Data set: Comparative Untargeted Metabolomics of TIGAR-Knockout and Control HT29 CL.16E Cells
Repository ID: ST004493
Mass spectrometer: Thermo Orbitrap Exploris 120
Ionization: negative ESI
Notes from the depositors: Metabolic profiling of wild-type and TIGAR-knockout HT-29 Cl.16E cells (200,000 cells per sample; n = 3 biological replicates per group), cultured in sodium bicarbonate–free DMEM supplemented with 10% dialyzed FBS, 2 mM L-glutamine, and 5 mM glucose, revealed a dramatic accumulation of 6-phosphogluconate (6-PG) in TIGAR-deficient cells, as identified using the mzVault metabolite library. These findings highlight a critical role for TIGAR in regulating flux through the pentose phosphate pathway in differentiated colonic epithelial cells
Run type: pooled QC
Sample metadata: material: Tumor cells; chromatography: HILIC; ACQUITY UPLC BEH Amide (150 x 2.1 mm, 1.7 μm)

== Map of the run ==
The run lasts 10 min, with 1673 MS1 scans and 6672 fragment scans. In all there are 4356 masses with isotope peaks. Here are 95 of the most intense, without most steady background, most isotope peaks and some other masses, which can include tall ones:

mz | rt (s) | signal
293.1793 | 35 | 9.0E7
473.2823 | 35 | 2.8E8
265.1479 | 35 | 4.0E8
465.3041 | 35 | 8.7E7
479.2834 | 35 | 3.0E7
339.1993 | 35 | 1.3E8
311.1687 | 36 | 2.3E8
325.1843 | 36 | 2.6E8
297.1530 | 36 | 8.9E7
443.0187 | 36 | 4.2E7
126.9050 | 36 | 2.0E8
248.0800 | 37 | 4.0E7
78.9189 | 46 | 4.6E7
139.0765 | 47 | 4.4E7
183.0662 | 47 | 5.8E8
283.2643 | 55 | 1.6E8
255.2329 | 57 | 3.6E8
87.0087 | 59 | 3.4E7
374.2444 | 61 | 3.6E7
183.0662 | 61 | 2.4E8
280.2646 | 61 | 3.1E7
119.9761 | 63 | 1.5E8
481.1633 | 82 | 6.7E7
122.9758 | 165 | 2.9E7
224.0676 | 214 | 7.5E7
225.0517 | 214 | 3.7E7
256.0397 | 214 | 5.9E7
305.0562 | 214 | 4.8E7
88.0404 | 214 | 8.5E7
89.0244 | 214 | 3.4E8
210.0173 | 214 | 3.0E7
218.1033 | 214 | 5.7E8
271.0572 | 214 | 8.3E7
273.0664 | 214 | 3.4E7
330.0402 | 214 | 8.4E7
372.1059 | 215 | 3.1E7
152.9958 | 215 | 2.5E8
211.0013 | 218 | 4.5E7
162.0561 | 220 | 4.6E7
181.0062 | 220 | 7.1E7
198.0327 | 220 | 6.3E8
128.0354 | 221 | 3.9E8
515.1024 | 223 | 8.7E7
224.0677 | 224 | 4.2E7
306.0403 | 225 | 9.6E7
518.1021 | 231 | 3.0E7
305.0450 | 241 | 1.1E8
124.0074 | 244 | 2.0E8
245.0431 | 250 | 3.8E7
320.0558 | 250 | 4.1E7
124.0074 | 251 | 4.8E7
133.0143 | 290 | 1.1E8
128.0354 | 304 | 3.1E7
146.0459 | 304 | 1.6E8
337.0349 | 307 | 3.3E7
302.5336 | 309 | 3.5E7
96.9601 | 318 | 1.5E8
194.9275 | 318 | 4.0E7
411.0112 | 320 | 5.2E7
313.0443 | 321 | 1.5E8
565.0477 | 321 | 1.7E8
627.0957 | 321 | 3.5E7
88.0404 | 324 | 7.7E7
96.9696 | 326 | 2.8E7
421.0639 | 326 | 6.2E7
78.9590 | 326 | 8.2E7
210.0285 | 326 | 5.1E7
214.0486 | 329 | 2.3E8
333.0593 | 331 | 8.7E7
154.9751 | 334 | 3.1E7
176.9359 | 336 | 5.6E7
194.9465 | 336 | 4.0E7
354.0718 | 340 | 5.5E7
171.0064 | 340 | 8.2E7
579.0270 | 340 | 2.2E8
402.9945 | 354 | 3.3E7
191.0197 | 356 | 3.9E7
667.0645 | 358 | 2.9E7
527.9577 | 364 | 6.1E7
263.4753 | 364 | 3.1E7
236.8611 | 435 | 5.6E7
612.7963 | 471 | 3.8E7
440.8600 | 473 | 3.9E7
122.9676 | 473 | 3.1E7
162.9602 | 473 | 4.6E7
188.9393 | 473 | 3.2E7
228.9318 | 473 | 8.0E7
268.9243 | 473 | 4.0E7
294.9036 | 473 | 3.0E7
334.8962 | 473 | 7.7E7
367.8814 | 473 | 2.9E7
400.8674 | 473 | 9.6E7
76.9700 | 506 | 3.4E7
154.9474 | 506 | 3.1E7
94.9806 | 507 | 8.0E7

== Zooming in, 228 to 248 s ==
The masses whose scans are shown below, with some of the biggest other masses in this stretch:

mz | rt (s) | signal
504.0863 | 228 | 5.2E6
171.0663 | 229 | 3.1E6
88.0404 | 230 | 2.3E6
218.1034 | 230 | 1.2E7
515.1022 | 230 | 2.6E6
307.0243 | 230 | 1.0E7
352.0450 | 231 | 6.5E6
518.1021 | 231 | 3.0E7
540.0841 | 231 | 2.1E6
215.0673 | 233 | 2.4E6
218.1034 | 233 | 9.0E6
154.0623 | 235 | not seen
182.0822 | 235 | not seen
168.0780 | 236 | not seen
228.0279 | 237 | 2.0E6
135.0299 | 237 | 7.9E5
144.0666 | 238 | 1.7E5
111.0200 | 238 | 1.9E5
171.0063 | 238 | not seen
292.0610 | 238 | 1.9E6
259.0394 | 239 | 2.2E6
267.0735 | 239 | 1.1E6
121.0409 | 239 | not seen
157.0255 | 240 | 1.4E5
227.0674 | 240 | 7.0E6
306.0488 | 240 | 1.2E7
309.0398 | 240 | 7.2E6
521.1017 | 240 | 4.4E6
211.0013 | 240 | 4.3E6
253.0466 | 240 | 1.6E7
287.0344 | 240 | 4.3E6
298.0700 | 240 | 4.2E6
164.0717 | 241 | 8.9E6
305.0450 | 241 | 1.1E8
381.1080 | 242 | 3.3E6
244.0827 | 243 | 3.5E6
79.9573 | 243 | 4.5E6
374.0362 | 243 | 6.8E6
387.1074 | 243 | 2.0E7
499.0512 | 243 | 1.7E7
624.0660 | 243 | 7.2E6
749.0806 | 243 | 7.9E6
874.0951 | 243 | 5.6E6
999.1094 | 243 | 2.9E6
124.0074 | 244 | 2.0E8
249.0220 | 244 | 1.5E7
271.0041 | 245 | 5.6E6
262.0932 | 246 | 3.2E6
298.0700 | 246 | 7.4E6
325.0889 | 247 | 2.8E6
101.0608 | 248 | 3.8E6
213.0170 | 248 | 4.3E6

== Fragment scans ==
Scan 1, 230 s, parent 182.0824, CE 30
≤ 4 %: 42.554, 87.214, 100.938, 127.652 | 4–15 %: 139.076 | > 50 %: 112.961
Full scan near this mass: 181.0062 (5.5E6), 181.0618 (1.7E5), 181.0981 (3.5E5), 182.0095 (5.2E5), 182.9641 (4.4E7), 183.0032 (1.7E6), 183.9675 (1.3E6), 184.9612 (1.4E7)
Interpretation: Tentative composition C9H12NO3-. Much of the strong signal is not assigned to this ion.

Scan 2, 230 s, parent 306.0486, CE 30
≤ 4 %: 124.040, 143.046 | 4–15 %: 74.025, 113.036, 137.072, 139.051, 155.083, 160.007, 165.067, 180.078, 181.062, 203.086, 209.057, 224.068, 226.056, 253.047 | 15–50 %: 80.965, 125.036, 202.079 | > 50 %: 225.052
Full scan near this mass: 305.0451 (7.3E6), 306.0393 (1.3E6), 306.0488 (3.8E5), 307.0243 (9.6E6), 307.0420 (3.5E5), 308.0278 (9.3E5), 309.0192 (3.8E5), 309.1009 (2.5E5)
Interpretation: Tentative composition C10H13N2O7S-. The selected precursor is its M+1 isotope peak. (p = 0.79) The spectrum may be mixed.

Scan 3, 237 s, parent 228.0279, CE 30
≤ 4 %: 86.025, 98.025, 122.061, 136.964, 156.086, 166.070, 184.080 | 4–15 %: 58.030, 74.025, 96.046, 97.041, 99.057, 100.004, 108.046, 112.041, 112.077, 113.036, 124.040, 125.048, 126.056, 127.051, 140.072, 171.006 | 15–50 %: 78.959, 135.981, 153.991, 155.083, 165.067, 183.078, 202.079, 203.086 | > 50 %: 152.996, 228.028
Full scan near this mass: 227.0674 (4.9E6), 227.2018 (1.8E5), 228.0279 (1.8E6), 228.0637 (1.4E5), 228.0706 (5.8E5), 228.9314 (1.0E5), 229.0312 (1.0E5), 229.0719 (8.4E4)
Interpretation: Assigned ions: 152.996 C3H6O5P-, 135.981 C2H3NO4P-. Composition C5H11NO7P-; not identified further. (p = 0.99)

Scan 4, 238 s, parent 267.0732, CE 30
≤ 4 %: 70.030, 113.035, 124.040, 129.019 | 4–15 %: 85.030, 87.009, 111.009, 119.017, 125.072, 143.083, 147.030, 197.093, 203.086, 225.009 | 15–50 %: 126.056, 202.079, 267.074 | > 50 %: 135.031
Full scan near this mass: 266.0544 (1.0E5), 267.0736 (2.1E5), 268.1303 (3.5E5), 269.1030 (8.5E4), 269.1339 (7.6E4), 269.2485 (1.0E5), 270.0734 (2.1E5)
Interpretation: Precursor loses C5H8O4 to 135.031. Tentative formulas, best first: C10H11N4O5- 0.53. If right, neutral C10H12N4O5, [M-H]-. Under C10H11N4O5-: fragments: 135.031 C5H3N4O-, 126.056 C6H8NO2-.

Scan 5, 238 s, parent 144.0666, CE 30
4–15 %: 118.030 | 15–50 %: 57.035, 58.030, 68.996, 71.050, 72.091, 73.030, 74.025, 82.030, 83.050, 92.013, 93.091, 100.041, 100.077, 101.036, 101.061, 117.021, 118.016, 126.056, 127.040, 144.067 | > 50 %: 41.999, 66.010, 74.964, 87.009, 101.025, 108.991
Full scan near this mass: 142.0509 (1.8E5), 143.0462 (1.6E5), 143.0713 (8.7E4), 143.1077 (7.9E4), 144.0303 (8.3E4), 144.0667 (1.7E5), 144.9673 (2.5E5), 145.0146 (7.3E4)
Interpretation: Precursor loses NH3 to 127.040, H2O to 126.056, HNCO to 101.061, CO2 to 100.077. Likely formula C6H11NO3 ([M-H]-, ion C6H10NO3-). (p = 0.84).
Ranked candidates for C6H11NO3 [M-H]-: Allysine, NC(CCCC=O)C(=O)O (15%) | 3-amino-2-methyl-4-oxopentanoic acid, CC(=O)C(N)C(C)C(=O)O (8%) | 5-oxo-norleucine, CC(=O)CCC(N)C(=O)O (6%) | 5-amino-4-oxohexanoic acid, CC(N)C(=O)CCC(=O)O (3%) | other (68%)

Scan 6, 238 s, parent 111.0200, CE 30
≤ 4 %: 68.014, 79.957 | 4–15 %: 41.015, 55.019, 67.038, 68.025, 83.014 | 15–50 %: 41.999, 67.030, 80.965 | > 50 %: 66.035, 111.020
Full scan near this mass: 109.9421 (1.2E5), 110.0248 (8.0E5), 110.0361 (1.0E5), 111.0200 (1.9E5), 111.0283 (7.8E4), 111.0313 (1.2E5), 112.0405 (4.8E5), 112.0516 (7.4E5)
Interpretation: Peaks explained: 67.030 C3H3N2-, 55.019 C3H3O-, 41.999 CNO-. Likely formula C4H4N2O2 ([M-H]-, ion C4H3N2O2-). The spectrum may be mixed.

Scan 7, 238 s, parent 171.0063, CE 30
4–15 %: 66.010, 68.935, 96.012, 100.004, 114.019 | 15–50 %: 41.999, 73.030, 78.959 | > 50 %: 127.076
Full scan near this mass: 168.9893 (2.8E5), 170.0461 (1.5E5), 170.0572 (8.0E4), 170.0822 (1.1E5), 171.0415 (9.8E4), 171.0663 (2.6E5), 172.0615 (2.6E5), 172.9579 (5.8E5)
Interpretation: Precursor loses H3PO4 to 73.030. Likely formula C3H9O6P ([M-H]-, ion C3H8O6P-). Much of the strong signal is not assigned to this ion.

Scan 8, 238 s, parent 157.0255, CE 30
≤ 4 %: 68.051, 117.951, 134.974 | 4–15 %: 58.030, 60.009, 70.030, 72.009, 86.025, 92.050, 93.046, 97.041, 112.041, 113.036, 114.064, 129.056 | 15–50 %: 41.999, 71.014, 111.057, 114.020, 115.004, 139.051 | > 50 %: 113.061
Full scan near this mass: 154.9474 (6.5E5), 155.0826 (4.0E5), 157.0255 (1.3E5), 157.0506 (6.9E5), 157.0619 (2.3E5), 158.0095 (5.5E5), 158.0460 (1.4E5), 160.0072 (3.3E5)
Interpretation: Composition C5H5N2O4-; not identified further. The spectrum may be mixed.

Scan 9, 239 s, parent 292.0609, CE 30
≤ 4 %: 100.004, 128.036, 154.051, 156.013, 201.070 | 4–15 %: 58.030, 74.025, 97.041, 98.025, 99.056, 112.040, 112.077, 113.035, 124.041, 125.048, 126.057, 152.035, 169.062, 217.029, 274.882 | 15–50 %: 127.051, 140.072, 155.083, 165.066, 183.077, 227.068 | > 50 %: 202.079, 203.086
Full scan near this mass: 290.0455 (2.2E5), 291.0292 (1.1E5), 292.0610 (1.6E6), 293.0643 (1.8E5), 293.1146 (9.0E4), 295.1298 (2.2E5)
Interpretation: Small ions: 165.066 C8H9N2O2-, 155.083 C7H11N2O2-, 140.072 C7H10NO2-, 127.051 C5H7N2O2-, 74.025 C2H4NO2-.

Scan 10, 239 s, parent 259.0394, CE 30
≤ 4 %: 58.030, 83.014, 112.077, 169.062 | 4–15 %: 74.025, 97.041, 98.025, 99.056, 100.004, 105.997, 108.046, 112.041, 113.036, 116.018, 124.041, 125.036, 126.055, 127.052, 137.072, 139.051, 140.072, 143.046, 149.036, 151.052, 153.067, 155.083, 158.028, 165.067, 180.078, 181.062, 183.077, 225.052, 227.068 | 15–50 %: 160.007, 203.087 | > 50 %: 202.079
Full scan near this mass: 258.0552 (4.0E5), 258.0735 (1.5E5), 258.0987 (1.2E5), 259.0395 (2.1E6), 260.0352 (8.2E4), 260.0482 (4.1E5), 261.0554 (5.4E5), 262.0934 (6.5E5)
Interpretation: Precursor loses H2S to 225.052. Tentative composition C9H11N2O5S-. Another ion of the same compound would help confirm this. (p = 0.76)

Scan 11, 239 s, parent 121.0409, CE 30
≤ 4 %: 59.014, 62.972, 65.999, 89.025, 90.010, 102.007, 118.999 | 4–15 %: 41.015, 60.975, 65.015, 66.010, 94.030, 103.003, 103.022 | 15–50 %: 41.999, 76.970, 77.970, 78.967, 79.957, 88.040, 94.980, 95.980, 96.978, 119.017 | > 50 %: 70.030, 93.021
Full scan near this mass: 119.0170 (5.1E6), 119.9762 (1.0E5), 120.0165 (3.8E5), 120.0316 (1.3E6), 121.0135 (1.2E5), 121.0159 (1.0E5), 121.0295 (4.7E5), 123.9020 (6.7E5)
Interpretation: Small ions: 94.030 C5H4NO-.

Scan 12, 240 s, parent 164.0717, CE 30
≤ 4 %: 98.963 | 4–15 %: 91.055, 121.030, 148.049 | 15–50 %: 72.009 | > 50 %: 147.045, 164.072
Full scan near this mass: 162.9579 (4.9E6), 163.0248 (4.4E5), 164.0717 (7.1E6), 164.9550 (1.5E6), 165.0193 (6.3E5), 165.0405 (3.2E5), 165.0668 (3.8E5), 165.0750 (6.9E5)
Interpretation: [M-H]- of Phenylalanine (C9H11NO2); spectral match. NC(Cc1ccccc1)C(=O)O Stereochemistry is not determined. Class: Carboxylic acids and derivatives.

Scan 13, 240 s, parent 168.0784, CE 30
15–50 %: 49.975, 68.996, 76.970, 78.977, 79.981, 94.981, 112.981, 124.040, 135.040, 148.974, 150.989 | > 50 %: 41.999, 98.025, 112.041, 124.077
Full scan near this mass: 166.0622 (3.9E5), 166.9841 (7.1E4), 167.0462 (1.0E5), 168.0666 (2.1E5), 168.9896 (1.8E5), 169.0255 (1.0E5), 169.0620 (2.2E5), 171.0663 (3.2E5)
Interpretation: Composition C7H10N3O2-; not identified further. A better scan would help confirm this.

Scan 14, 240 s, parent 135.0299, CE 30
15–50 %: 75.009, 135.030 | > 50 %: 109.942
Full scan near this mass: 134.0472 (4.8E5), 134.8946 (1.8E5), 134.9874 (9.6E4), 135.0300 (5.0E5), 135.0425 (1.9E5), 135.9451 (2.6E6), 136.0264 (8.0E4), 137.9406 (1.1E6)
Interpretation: Precursor loses C2H4O2 to 75.009. Composition C4H7O5-; not identified further. Much of the strong signal is not assigned to this ion.

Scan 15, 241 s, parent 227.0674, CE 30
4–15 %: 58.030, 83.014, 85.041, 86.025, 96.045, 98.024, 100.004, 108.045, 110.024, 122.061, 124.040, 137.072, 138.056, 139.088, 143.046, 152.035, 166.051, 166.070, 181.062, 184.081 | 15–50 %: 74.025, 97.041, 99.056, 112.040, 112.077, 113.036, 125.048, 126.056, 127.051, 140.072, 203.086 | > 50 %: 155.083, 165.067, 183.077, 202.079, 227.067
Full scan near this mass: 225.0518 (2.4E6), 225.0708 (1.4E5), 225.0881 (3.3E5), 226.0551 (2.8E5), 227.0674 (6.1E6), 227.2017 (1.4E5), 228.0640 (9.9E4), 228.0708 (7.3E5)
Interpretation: Comes out with scan 12, and together they fit one molecule, C9H11NO2, as [M-H]- there and [M+NO3]- here. The ion is then C9H11N2O5-.

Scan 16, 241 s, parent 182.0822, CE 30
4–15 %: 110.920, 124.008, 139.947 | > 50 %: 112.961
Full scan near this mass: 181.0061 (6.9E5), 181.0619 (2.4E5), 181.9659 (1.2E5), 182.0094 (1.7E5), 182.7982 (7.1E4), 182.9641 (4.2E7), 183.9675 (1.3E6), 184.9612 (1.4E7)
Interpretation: Composition C9H12NO3-; not identified further. Another ion of the same compound would help confirm this. Much of the strong signal is not assigned to this ion.

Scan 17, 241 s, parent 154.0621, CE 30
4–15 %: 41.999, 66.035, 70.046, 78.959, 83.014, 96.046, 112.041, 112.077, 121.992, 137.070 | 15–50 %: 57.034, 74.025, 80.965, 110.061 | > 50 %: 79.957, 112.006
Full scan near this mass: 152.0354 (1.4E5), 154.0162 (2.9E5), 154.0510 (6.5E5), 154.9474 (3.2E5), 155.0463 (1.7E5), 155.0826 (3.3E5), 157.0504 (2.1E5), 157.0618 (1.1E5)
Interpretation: Composition C6H8N3O2-; not identified further. A better scan would help confirm this. Much of the strong signal is not assigned to this ion.

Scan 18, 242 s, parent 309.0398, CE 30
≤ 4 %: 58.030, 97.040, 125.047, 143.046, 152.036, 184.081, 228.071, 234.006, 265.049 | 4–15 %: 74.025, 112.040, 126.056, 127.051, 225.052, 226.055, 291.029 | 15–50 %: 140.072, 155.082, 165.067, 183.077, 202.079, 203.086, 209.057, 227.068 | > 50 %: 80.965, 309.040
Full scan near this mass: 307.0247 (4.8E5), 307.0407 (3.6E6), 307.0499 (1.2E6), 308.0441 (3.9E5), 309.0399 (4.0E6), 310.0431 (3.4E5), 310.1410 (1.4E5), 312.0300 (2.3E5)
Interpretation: Small ions: 155.082 C7H11N2O2-, 140.072 C7H10NO2-, 127.051 C5H7N2O2-, 126.056 C6H8NO2-, 112.040 C5H6NO2-.

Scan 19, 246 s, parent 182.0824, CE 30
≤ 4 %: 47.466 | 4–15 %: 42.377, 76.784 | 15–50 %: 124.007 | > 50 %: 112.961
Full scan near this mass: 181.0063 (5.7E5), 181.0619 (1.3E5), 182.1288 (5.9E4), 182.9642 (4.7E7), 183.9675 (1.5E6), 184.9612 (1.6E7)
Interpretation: Tentative composition C9H12NO3-. Another ion of the same compound would help confirm this. Much of the strong signal is not assigned to this ion.

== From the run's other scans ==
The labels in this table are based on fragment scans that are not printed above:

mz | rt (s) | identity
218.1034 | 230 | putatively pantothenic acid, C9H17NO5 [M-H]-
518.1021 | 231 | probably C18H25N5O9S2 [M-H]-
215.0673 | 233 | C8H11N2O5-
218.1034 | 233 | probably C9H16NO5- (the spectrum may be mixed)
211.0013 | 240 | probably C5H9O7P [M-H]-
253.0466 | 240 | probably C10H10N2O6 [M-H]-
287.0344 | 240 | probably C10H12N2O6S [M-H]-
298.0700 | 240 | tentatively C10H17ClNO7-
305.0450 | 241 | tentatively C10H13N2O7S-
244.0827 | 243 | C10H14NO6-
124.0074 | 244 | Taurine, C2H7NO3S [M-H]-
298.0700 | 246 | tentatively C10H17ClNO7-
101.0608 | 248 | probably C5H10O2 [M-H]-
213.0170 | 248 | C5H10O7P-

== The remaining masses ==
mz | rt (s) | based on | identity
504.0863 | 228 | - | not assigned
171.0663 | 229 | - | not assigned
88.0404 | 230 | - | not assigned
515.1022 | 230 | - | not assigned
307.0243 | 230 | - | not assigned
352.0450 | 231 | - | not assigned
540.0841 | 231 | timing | probably [M+Na-2H]- of the molecule that gives 518.1021 (C18H25N5O9S2)
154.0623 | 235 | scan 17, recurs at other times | probably C6H8N3O2- (the spectrum may be mixed) (not in the survey scan, so doubtful) (perhaps background, or a peak's tail)
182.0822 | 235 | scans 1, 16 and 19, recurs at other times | tentatively C9H12NO3- (the spectrum may be mixed) (not in the survey scan, so doubtful) (perhaps background, or a peak's tail)
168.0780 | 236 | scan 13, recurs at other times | probably C7H10N3O2- (not in the survey scan, so doubtful) (perhaps background, or a peak's tail)
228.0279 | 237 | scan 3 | C5H11NO7P-
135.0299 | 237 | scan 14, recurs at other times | probably C4H7O5- (the spectrum may be mixed) (perhaps background, or a peak's tail)
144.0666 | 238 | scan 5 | probably C6H11NO3 [M-H]-
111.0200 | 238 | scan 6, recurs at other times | probably C4H4N2O2 [M-H]- (the spectrum may be mixed) (perhaps background, or a peak's tail)
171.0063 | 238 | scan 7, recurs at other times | probably C3H9O6P [M-H]- (the spectrum may be mixed) (not in the survey scan, so doubtful) (perhaps background, or a peak's tail)
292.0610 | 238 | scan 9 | not assigned
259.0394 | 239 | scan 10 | tentatively C9H11N2O5S-
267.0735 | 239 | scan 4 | not assigned
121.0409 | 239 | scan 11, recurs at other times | not assigned (perhaps background, or a peak's tail)
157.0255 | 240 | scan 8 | probably C5H5N2O4- (the spectrum may be mixed)
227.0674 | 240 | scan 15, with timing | probably [M+NO3]- of the molecule that gives 164.0717 (putatively Phenylalanine)
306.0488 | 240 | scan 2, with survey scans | probably an isotope peak of 305.0450
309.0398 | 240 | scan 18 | not assigned
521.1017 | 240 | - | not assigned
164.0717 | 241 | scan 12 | putatively Phenylalanine, C9H11NO2 [M-H]-
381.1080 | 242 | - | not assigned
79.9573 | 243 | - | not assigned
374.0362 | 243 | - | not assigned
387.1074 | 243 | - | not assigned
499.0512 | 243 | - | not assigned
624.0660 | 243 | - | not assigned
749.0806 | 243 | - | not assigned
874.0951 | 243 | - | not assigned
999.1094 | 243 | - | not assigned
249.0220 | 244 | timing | probably [2M-H]- of the molecule that gives 124.0074 (Taurine)
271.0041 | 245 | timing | probably [2M+Na-2H]- of the molecule that gives 124.0074 (Taurine)
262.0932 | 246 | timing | probably [M-H]- of the molecule that gives 298.0700 (tentatively C10H17NO7)
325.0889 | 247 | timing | probably [M+NO3]- of the molecule that gives 298.0700 (tentatively C10H17NO7)

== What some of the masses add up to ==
- At 231 s, 2 masses probably come from one molecule, C18H25N5O9S2: 518.1021 [M-H]- and 540.0841 [M+Na-2H]-.
- At 241 s, 2 masses probably come from one molecule, putatively Phenylalanine (C9H11NO2): 164.0717 [M-H]- and 227.0674 [M+NO3]-.
- At 244 s, 3 masses probably come from one molecule, Taurine (C2H7NO3S): 124.0074 [M-H]-, 249.0220 [2M-H]- and 271.0041 [2M+Na-2H]-.
- At 246 s, 3 masses probably come from one molecule, C10H17NO7: 298.0700 [M+Cl]-, 262.0932 [M-H]- and 325.0889 [M+NO3]-.